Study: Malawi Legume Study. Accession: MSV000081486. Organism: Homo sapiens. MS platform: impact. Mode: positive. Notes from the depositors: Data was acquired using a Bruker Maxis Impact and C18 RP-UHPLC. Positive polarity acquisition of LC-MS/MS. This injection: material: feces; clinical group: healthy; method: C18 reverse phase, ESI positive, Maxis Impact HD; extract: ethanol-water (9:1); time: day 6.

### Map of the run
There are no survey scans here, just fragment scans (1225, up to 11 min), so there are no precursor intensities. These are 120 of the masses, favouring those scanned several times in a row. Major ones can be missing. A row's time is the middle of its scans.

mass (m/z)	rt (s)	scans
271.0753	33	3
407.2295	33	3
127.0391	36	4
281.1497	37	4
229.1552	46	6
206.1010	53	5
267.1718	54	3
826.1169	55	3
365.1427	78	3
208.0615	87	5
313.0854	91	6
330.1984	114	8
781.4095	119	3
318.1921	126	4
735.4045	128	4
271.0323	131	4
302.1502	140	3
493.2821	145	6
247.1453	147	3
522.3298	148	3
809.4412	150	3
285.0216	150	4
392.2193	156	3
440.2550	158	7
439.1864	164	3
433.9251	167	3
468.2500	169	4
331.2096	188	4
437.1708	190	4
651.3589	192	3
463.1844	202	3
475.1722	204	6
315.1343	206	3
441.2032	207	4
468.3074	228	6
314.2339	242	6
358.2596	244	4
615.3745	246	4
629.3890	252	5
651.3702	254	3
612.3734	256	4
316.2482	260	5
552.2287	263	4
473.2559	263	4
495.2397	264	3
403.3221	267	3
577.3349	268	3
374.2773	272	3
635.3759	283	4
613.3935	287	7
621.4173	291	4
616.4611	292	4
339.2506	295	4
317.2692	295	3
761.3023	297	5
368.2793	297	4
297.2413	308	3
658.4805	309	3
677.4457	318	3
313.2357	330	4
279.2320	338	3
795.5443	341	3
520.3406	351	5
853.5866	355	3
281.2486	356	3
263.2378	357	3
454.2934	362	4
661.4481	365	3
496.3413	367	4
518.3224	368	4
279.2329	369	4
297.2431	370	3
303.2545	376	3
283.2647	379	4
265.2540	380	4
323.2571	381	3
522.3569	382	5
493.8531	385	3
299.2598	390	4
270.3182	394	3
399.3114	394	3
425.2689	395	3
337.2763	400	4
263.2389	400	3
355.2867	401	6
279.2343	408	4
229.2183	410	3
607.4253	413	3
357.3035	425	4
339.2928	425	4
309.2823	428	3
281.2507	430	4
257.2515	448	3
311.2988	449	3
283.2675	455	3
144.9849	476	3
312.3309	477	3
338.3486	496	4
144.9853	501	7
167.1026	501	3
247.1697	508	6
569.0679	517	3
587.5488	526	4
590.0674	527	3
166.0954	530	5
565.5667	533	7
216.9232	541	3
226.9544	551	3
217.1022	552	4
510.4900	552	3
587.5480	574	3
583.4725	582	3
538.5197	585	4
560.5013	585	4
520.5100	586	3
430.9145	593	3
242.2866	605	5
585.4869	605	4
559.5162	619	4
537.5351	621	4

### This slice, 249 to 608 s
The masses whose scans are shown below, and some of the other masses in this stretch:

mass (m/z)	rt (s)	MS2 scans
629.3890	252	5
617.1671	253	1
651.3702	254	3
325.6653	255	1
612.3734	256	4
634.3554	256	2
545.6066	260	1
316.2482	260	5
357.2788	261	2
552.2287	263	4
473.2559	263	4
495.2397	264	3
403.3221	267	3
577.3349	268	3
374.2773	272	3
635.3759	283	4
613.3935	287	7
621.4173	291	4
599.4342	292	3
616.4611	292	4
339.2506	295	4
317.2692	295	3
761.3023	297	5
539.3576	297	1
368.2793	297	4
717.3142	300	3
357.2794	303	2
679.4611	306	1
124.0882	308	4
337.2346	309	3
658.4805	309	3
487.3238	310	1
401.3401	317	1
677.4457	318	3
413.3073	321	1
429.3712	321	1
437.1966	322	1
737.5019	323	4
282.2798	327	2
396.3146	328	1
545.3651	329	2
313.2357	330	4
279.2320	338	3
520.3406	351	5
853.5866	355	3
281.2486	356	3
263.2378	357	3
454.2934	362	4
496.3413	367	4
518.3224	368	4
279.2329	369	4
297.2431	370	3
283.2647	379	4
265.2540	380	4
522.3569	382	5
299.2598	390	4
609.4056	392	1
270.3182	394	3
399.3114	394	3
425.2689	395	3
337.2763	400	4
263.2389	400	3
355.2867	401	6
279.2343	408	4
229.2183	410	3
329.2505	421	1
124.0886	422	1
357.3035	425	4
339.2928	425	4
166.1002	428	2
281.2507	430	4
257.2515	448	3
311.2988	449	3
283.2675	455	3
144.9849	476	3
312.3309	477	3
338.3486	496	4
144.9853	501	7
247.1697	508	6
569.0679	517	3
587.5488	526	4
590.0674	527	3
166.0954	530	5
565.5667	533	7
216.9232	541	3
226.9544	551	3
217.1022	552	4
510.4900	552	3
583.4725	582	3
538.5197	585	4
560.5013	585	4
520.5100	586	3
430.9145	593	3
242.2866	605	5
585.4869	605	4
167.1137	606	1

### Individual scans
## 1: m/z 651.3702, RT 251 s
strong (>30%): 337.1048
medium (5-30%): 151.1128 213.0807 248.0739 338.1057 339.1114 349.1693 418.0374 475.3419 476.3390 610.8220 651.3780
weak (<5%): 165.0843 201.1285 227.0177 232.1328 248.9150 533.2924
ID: Tentative composition C33H56NaO11+. A better scan would help confirm this. Confidence 0.66.
Peaks: m/z 151.1128 C10H15O+ | m/z 201.1285 C14H17O+ | m/z 349.1693 C19H25O6+ | m/z 475.3419 C27H48NaO5+ | m/z 651.3780 C33H56NaO11+ (precursor)

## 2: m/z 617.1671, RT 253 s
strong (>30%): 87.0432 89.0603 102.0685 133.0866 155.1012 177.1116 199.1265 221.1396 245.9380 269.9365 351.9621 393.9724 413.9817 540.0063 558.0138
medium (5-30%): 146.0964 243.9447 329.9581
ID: Low-mass fragments fit 89.0603 C4H9O2+, 87.0432 C4H7O2+. Often a marker: 89.0603 (polyethylene glycol unit); isomers are possible. No formula scored well. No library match.

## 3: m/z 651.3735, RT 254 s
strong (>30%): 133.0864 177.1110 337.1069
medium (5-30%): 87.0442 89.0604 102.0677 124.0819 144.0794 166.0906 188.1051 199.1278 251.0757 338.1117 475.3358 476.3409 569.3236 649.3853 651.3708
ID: Tentative composition C33H56NaO11+. A better scan would help confirm this. Confidence 0.72.
Peaks: m/z 87.0442 C4H7O2+ | m/z 89.0604 C4H9O2+ | m/z 133.0864 C6H13O3+ | m/z 177.1110 C8H17O4+ | m/z 651.3708 C33H56NaO11+ (precursor)

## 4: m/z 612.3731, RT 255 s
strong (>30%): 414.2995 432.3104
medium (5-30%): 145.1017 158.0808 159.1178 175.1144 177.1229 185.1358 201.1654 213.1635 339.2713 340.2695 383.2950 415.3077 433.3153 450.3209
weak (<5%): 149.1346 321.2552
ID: Likely formula C32H53NO10 ([M+H]+, ion C32H54NO10+). A better scan would help confirm this. Confidence 0.90.
Peaks: m/z 145.1017 C11H13+ | m/z 149.1346 C11H17+ | m/z 158.0808 C7H12NO3+ | m/z 159.1178 C12H15+ | m/z 175.1144 C12H15O+ | m/z 201.1654 C15H21+ | m/z 213.1635 C16H21+ | m/z 339.2713 C24H35O+ | m/z 383.2950 C26H39O2+ | m/z 415.3077 C23H43O6+ | m/z 432.3104 C26H42NO4+ | m/z 450.3209 C26H44NO5+
Chance of each structure for C32H53NO10 [M+H]+: 0.12 CC(CCC(=O)NCC(=O)O)C1CCC2C3C(O)CC4CC(OC5OC(CO)C(O)C(O)C5O)CCC4(C)C3CCC12C (in silico) | 0.10 CC(CCC(=O)NCC(=O)O)C1CCC2C3CCC4CC(OC5OC(CO)C(O)C(O)C5O)CCC4(C)C3CC(O)C12C | 0.78 none of these

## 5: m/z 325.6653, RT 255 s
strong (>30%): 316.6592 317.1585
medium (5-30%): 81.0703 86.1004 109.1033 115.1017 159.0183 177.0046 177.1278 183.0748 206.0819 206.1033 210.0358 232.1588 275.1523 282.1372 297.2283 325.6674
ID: Low-mass fragments fit 109.1033 C8H13+. No formula scored well. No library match.

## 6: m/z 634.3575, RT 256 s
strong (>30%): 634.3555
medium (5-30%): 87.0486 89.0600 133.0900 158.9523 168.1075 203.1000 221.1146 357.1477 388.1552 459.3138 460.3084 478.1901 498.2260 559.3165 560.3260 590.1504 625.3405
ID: Comes out with scan 4, and the two masses fit one molecule, C32H53NO10, as [M+H]+ there and [M+Na]+ here. That would make the ion C32H53NNaO10+.
Peaks: m/z 89.0600 C4H9O2+ | m/z 221.1146 C11H18NaO3+ | m/z 388.1552 C15H27NNaO9+ | m/z 634.3555 C32H53NNaO10+ (precursor)

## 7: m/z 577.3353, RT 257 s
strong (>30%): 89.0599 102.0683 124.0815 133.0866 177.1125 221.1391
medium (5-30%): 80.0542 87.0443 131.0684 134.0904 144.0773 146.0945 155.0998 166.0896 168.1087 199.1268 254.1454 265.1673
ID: Low-mass fragments fit 89.0599 C4H9O2+, 87.0443 C4H7O2+. Often a marker: 89.0599 (polyethylene glycol unit); isomers are possible. No formula scored well. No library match.

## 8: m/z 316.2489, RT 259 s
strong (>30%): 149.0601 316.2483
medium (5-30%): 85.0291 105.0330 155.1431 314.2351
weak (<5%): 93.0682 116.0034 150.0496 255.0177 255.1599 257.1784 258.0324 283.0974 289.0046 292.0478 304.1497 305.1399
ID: Tentative composition C17H34NO4+. Confidence 0.69.
Peaks: m/z 85.0291 C4H5O2+ | m/z 105.0330 C7H5O+ | m/z 149.0601 C9H9O2+ | m/z 155.1431 C10H19O+ | m/z 257.1784 C14H25O4+ (C3H9N lost) | m/z 316.2483 C17H34NO4+ (precursor)

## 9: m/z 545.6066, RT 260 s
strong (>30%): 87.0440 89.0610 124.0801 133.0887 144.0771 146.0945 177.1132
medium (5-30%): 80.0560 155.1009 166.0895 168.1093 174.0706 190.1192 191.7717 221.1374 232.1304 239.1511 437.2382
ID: Low-mass fragments fit 89.0610 C4H9O2+, 87.0440 C4H7O2+. Often a marker: 89.0610 (polyethylene glycol unit); isomers are possible. No formula scored well. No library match.

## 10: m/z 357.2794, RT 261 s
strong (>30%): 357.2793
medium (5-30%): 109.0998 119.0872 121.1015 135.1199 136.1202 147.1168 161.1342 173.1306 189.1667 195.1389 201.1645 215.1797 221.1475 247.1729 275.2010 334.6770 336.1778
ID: The ion is C24H37O2+.

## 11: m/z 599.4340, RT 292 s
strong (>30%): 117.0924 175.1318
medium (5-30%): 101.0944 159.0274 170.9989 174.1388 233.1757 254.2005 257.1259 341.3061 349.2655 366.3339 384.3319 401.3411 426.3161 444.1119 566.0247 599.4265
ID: [M+H]+ of C30H62O11; best candidate, uncertain: PPG (10), CC(O)COC(C)COC(C)COC(C)COC(C)COC(C)COC(C)COC(C)COC(C)COC(C)CO. Confidence 0.67.
Peaks: m/z 117.0924 C6H13O2+ | m/z 175.1318 C9H19O3+ | m/z 233.1757 C12H25O4+ | m/z 257.1259 C9H21O8+
Chance of each structure for C30H62O11 [M+H]+: 0.67 PPG (10), CC(O)COC(C)COC(C)COC(C)COC(C)COC(C)COC(C)COC(C)COC(C)COC(C)CO | 0.33 none of these

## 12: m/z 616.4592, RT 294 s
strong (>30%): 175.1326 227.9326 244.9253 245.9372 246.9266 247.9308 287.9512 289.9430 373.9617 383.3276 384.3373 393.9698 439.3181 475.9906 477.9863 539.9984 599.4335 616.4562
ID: Appears at about the same time as scan 11, and together they fit one molecule, C30H62O11, as [M+H]+ there and [M+NH4]+ here. The ion is then C30H66NO11+.

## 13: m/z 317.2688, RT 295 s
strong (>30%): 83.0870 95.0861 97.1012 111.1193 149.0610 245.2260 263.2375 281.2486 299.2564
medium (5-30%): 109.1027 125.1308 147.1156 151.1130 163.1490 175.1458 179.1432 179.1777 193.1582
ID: [M+H]+ of C18H36O4; a weak lead is 9,10-Dihydroxystearic acid, CCCCCCCCC(O)C(O)CCCCCCCC(=O)O or something close to it. A better scan would help confirm this. Confidence 0.55.
Peaks: m/z 83.0870 C6H11+ | m/z 95.0861 C7H11+ | m/z 97.1012 C7H13+ | m/z 109.1027 C8H13+ | m/z 151.1130 C10H15O+ | m/z 163.1490 C12H19+ | m/z 245.2260 C18H29+ | m/z 263.2375 C18H31O+ (3 H2O lost) | m/z 281.2486 C18H33O2+ (2 H2O lost) | m/z 299.2564 C18H35O3+ (H2O lost)
Chance of each structure for C18H36O4 [M+H]+: 0.41 9,10-Dihydroxystearic acid, CCCCCCCCC(O)C(O)CCCCCCCC(=O)O | 0.07 9,18-dihydroxyoctadecanoic acid, O=C(O)CCCCCCCC(O)CCCCCCCCCO | 0.03 8,11-dihydroxyoctadecanoic acid, CCCCCCCC(O)CCC(O)CCCCCCC(=O)O | 0.49 none of these

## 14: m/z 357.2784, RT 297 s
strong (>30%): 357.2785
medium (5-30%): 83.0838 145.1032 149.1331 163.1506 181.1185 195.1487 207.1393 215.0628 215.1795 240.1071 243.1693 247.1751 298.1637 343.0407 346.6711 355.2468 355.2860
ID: The ion is C24H37O2+. A better scan would help confirm this.

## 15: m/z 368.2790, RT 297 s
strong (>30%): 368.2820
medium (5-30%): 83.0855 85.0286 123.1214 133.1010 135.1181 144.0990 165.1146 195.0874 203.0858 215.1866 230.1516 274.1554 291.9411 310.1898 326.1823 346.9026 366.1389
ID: Tentative composition C21H38NO4+.

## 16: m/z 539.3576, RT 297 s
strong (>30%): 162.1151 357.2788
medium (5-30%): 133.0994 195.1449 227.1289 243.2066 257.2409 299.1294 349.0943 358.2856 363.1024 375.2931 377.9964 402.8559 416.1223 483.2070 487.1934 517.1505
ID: Tentative composition C30H51O8+. A better scan would help confirm this. Confidence 0.82.
Peaks: m/z 227.1289 C12H19O4+ | m/z 357.2788 C24H37O2+ | m/z 375.2931 C24H39O3+

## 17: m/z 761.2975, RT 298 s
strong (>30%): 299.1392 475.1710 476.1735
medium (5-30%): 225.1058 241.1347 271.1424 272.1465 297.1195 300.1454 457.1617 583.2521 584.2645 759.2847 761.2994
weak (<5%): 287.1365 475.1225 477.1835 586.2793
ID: Likely formula C39H44N4O12 ([M+H]+, ion C39H45N4O12+). Confidence 0.84.
Peaks: m/z 241.1347 C15H17N2O+ | m/z 761.2994 C39H45N4O12+ (precursor)
Chance of each structure for C39H44N4O12 [M+H]+: 0.22 Bilirubin glucuronide, C=CC1=C(C)C(=Cc2[nH]c(Cc3[nH]c(C=C4NC(=O)C(C)=C4C=C)c(C)c3CCC(=O)O)c(CCC(=O)OC3OC(C(=O)O)C(O)C(O)C3O)c2C)NC1=O | 0.13 mono(glucosyluronic acid)bilirubin, C=CC1=C(C)C(=Cc2[nH]c(Cc3[nH]c(C=C4NC(=O)C(C)=C4C=C)c(C)c3CCC(=O)OC3OC(C(=O)O)C(O)C(O)C3O)c(CCC(=O)O)c2C)NC1=O | 0.12 C=CC1=C(C)C(=Cc2[nH]c(Cc3[nH]c(C=C4NC(=O)C(C)=C4C=C)c(C)c3CCC(=O)O)c(CCC(=O)OC3C(O)OC(C(=O)O)C(O)C3O)c2C)NC1=O | 0.04 C=CC1=C(C)C(=Cc2[nH]c(Cc3[nH]c(C=C4NC(=O)C(C)=C4C=C)c(C)c3CCC(=O)OC3C(O)C(O)OC(C(=O)O)C3O)c(CCC(=O)O)c2C)NC1=O | 0.03 C=CC1=C(C)C(=Cc2[nH]c(Cc3[nH]c(C=C4NC(=O)C(C)=C4C=C)c(C)c3CCC(=O)O)c(CCC(=O)OC3C(O)C(O)OC(C(=O)O)C3O)c2C)NC1=O | 0.46 none of these

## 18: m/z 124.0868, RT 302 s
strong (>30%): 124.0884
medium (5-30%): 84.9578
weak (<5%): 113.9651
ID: Tentative composition C6H10N3+. A better scan would help confirm this.

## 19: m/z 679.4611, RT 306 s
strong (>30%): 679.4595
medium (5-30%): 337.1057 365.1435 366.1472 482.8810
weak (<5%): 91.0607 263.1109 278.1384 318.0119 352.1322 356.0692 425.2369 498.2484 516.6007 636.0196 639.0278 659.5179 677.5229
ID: Tentative composition C33H68NaO12+. This ion alone may not settle the call.

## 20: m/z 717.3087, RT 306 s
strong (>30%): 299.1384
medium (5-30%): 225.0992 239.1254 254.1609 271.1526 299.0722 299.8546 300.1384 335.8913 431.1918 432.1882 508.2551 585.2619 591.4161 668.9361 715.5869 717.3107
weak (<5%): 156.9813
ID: Tentative composition C38H45N4O10+. A better scan would help confirm this. Confidence 0.66.
Peaks: m/z 239.1254 C8H19N2O6+ | m/z 254.1609 C10H24NO6+ | m/z 432.1882 C19H30NO10+ | m/z 717.3107 C38H45N4O10+ (precursor)
Chance of each structure for C38H44N4O10 [M+H]+: 0.25 C=CC1=C(C)C(=Cc2[nH]c(Cc3[nH]c(C=C4NC(=O)C(C)=C4C=C)c(C)c3CCC(=O)O)c(CCC(=O)OC3OCC(O)C(O)C3O)c2C)NC1=O | 0.75 none of these

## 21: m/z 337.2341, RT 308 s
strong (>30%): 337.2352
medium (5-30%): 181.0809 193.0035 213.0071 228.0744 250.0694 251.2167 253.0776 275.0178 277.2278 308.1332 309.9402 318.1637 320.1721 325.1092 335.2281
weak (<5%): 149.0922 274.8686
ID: The ion is C18H34NaO4+. This ion alone may not settle the call.

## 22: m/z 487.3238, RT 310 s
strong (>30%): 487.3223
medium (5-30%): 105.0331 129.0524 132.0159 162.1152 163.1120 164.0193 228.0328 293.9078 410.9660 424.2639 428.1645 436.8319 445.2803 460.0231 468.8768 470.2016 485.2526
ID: Precursor loses C3H6 to 445.2803. No formula scored well. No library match.

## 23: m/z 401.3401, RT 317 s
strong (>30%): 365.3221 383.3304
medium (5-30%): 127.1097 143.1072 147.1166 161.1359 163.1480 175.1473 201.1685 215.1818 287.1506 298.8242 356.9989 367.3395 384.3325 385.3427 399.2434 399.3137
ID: Tentative composition C27H45O2+. Confidence 0.84.
Peaks: m/z 143.1072 C8H15O2+ | m/z 147.1166 C11H15+ | m/z 163.1480 C12H19+ | m/z 175.1473 C13H19+ | m/z 215.1818 C16H23+ | m/z 365.3221 C27H41+ (2 H2O lost) | m/z 383.3304 C27H43O+ (H2O lost)
Chance of each structure: 0.27 alfacalcidol, C=C1C(=CC=C2CCCC3(C)C2CCC3C(C)CCCC(C)C)CC(O)CC1O as [M+H]+ | 0.07 cholesta-5,7-dien-3beta,25-diol, CC(CCCC(C)(C)O)C1CCC2C3=CC=C4CC(O)CCC4(C)C3CCC21C as [M+H]+ | 0.05 7alpha,25-dihydroxycholesterol, CC(CCCC(C)(C)O)C1CCC2C3C(O)C=C4CC(O)CCC4(C)C3CCC12C as [M+H-H2O]+ | 0.61 none of these

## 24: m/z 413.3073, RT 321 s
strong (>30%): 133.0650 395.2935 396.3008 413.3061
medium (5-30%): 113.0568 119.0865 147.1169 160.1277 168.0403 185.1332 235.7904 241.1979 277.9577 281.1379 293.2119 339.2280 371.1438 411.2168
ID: Tentative composition C27H41O3+. Confidence 0.82.
Peaks: m/z 119.0865 C9H11+ | m/z 133.0650 C9H9O+ | m/z 147.1169 C11H15+ | m/z 185.1332 C14H17+ | m/z 241.1979 C18H25+ | m/z 293.2119 C18H29O3+ | m/z 395.2935 C27H39O2+ (H2O lost) | m/z 413.3061 C27H41O3+ (precursor)

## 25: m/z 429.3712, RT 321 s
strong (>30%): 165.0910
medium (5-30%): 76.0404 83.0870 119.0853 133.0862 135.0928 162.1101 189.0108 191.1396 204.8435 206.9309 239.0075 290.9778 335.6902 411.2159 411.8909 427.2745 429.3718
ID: Tentative composition C29H49O2+. A better scan would help confirm this. Confidence 0.78.
Peaks: m/z 83.0870 C6H11+ | m/z 119.0853 C9H11+ | m/z 165.0910 C10H13O2+ | m/z 429.3718 C29H49O2+ (precursor)

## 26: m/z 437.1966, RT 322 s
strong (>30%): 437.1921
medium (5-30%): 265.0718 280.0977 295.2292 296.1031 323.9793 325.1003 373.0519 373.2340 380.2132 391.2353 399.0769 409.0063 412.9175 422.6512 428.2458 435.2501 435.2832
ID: Tentative composition C24H30NaO6+. A better scan would help confirm this.

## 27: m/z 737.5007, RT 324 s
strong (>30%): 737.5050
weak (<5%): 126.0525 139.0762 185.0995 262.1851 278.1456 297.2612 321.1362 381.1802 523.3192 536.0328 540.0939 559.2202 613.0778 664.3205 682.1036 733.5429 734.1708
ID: The ion is C36H74NaO13+. This ion alone may not settle the call.

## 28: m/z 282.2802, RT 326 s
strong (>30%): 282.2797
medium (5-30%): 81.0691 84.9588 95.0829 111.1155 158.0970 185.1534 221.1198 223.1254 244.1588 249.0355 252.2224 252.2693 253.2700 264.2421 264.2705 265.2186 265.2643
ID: Tentative composition C18H36NO+.

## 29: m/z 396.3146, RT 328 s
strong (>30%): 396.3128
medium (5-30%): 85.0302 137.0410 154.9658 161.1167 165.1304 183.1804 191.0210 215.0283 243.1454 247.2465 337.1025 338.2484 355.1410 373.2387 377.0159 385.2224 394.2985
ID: Tentative composition C23H42NO4+. A better scan would help confirm this.

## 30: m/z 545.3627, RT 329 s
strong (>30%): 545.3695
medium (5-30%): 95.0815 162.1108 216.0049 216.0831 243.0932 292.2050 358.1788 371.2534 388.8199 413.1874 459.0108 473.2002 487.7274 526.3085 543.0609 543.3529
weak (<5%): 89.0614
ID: Low-mass fragments fit 89.0614 C4H9O2+. Often a marker: 89.0614 (polyethylene glycol unit); isomers are possible. No formula scored well. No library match.

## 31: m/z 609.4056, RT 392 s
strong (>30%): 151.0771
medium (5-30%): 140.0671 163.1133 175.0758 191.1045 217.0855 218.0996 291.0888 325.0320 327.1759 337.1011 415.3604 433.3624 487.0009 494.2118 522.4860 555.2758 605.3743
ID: No formula scored well. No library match.

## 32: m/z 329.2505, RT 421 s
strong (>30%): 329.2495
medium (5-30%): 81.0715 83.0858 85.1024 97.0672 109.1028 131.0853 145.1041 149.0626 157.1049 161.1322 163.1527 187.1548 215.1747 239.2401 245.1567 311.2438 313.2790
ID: The ion is C22H33O2+. A better scan would help confirm this.

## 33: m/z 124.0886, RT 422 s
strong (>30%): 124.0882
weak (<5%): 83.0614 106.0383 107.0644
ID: The ion is C6H10N3+. A better scan would help confirm this.

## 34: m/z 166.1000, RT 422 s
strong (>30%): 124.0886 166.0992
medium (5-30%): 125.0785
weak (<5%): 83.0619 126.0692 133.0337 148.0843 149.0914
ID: Likely formula C8H11N3O ([M+H]+, ion C8H12N3O+).

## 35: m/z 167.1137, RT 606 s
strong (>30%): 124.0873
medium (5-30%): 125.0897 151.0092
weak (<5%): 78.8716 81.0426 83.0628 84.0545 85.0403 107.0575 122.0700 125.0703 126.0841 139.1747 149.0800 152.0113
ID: Tentative composition C7H12N5+. What was isolated is the M+1 isotope of that ion. Confidence 0.53.

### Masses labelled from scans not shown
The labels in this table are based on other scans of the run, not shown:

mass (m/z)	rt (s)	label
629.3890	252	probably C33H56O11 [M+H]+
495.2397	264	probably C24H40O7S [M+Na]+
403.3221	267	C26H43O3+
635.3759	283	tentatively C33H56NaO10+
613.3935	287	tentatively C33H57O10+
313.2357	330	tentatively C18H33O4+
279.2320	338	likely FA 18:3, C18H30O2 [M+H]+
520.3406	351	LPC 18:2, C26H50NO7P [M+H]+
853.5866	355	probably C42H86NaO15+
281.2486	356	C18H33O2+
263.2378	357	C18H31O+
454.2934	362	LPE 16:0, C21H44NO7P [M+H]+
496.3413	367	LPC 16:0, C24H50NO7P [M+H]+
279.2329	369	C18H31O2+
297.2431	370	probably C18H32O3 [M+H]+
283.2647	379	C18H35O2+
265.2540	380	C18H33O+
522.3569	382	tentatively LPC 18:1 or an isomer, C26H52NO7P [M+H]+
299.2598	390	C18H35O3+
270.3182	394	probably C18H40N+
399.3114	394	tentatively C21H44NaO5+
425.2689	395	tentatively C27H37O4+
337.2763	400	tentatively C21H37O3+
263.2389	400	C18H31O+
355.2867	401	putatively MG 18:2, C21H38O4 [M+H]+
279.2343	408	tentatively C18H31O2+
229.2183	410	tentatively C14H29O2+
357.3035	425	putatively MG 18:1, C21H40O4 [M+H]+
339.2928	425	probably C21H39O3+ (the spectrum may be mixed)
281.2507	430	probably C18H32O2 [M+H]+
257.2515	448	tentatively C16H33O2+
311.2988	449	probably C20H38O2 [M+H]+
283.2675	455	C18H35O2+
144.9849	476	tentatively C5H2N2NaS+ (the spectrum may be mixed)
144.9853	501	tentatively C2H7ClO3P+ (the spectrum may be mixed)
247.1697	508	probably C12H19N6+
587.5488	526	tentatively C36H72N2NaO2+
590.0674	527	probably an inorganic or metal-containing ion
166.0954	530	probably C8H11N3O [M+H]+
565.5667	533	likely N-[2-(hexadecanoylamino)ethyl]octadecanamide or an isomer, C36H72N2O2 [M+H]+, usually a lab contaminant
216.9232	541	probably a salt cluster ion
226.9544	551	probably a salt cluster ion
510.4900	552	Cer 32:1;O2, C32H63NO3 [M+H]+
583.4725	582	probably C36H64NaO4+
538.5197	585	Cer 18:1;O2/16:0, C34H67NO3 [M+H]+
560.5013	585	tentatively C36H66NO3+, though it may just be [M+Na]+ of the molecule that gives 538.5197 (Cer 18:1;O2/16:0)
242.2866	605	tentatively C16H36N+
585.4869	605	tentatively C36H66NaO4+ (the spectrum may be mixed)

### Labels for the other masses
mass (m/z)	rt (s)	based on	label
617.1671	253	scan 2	unknown
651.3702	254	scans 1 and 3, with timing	probably [M+Na]+ of the molecule that gives 629.3890 (C33H56O11)
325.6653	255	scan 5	unknown
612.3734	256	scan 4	probably C32H53NO10 [M+H]+
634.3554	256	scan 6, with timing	probably [M+Na]+ of the molecule that gives 612.3734 (C32H53NO10)
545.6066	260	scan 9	unknown
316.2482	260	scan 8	tentatively C17H34NO4+
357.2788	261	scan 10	probably C24H37O2+
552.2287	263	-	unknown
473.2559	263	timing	probably [M+H]+ of the molecule that gives 495.2397 (C24H40O7S)
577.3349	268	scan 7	unknown
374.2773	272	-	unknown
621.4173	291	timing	probably [M+Na]+ of the molecule that gives 599.4342 (tentatively PPG (10)), usually a lab contaminant
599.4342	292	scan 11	tentatively PPG (10), C30H62O11 [M+H]+, usually a lab contaminant
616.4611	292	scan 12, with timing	probably [M+NH4]+ of the molecule that gives 599.4342 (tentatively PPG (10)), usually a lab contaminant
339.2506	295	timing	probably [M+Na]+ of the molecule that gives 317.2692 (tentatively 9,10-Dihydroxystearic acid or an isomer)
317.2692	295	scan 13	tentatively 9,10-Dihydroxystearic acid or an isomer, C18H36O4 [M+H]+
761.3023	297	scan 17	probably C39H44N4O12 [M+H]+
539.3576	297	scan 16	tentatively C30H51O8+
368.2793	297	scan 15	tentatively C21H38NO4+
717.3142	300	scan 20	tentatively C38H45N4O10+
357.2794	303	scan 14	probably C24H37O2+
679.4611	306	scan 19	tentatively C33H68NaO12+
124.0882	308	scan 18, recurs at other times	tentatively C6H10N3+ (perhaps background, or a peak's tail)
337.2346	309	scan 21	probably C18H34NaO4+
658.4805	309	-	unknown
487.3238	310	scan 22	unknown
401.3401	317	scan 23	tentatively C27H45O2+
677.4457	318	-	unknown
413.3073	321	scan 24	tentatively C27H41O3+
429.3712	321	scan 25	tentatively C29H49O2+
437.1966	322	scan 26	tentatively C24H30NaO6+
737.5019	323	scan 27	probably C36H74NaO13+
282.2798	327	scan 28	tentatively C18H36NO+
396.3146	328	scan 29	tentatively C23H42NO4+
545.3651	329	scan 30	unknown
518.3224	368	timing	probably [M+Na]+ of the molecule that gives 496.3413 (LPC 16:0)
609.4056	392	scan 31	unknown
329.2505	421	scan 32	probably C22H33O2+
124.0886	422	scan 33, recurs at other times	probably C6H10N3+ (perhaps background, or a peak's tail)
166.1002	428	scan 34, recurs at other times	probably C8H11N3O [M+H]+ (perhaps background, or a peak's tail)
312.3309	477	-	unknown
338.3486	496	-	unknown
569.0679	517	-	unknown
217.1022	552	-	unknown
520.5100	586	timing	probably [M+H-H2O]+ of the molecule that gives 538.5197 (Cer 18:1;O2/16:0)
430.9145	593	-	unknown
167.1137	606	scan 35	perhaps an isotope peak of C7H12N5+

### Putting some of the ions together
- At 252 s, 2 masses probably come from one molecule, C33H56O11: 629.3890 [M+H]+ and 651.3702 [M+Na]+.
- At 256 s, 2 masses probably come from one molecule, C32H53NO10: 612.3734 [M+H]+ and 634.3554 [M+Na]+.
- At 264 s, 2 masses probably come from one molecule, C24H40O7S: 495.2397 [M+Na]+ and 473.2559 [M+H]+.
- At 292 s, 3 masses probably come from one molecule, tentatively PPG (10) (C30H62O11), usually a lab contaminant: 599.4342 [M+H]+, 621.4173 [M+Na]+ and 616.4611 [M+NH4]+.
- At 295 s, 2 masses probably come from one molecule, tentatively 9,10-Dihydroxystearic acid or an isomer (C18H36O4): 317.2692 [M+H]+ and 339.2506 [M+Na]+.
- At 367 s, 2 masses probably come from one molecule, LPC 16:0 (C24H50NO7P): 496.3413 [M+H]+ and 518.3224 [M+Na]+.
- At 585 s, 2 masses probably come from one molecule, Cer 18:1;O2/16:0 (C34H67NO3): 538.5197 [M+H]+ and 520.5100 [M+H-H2O]+.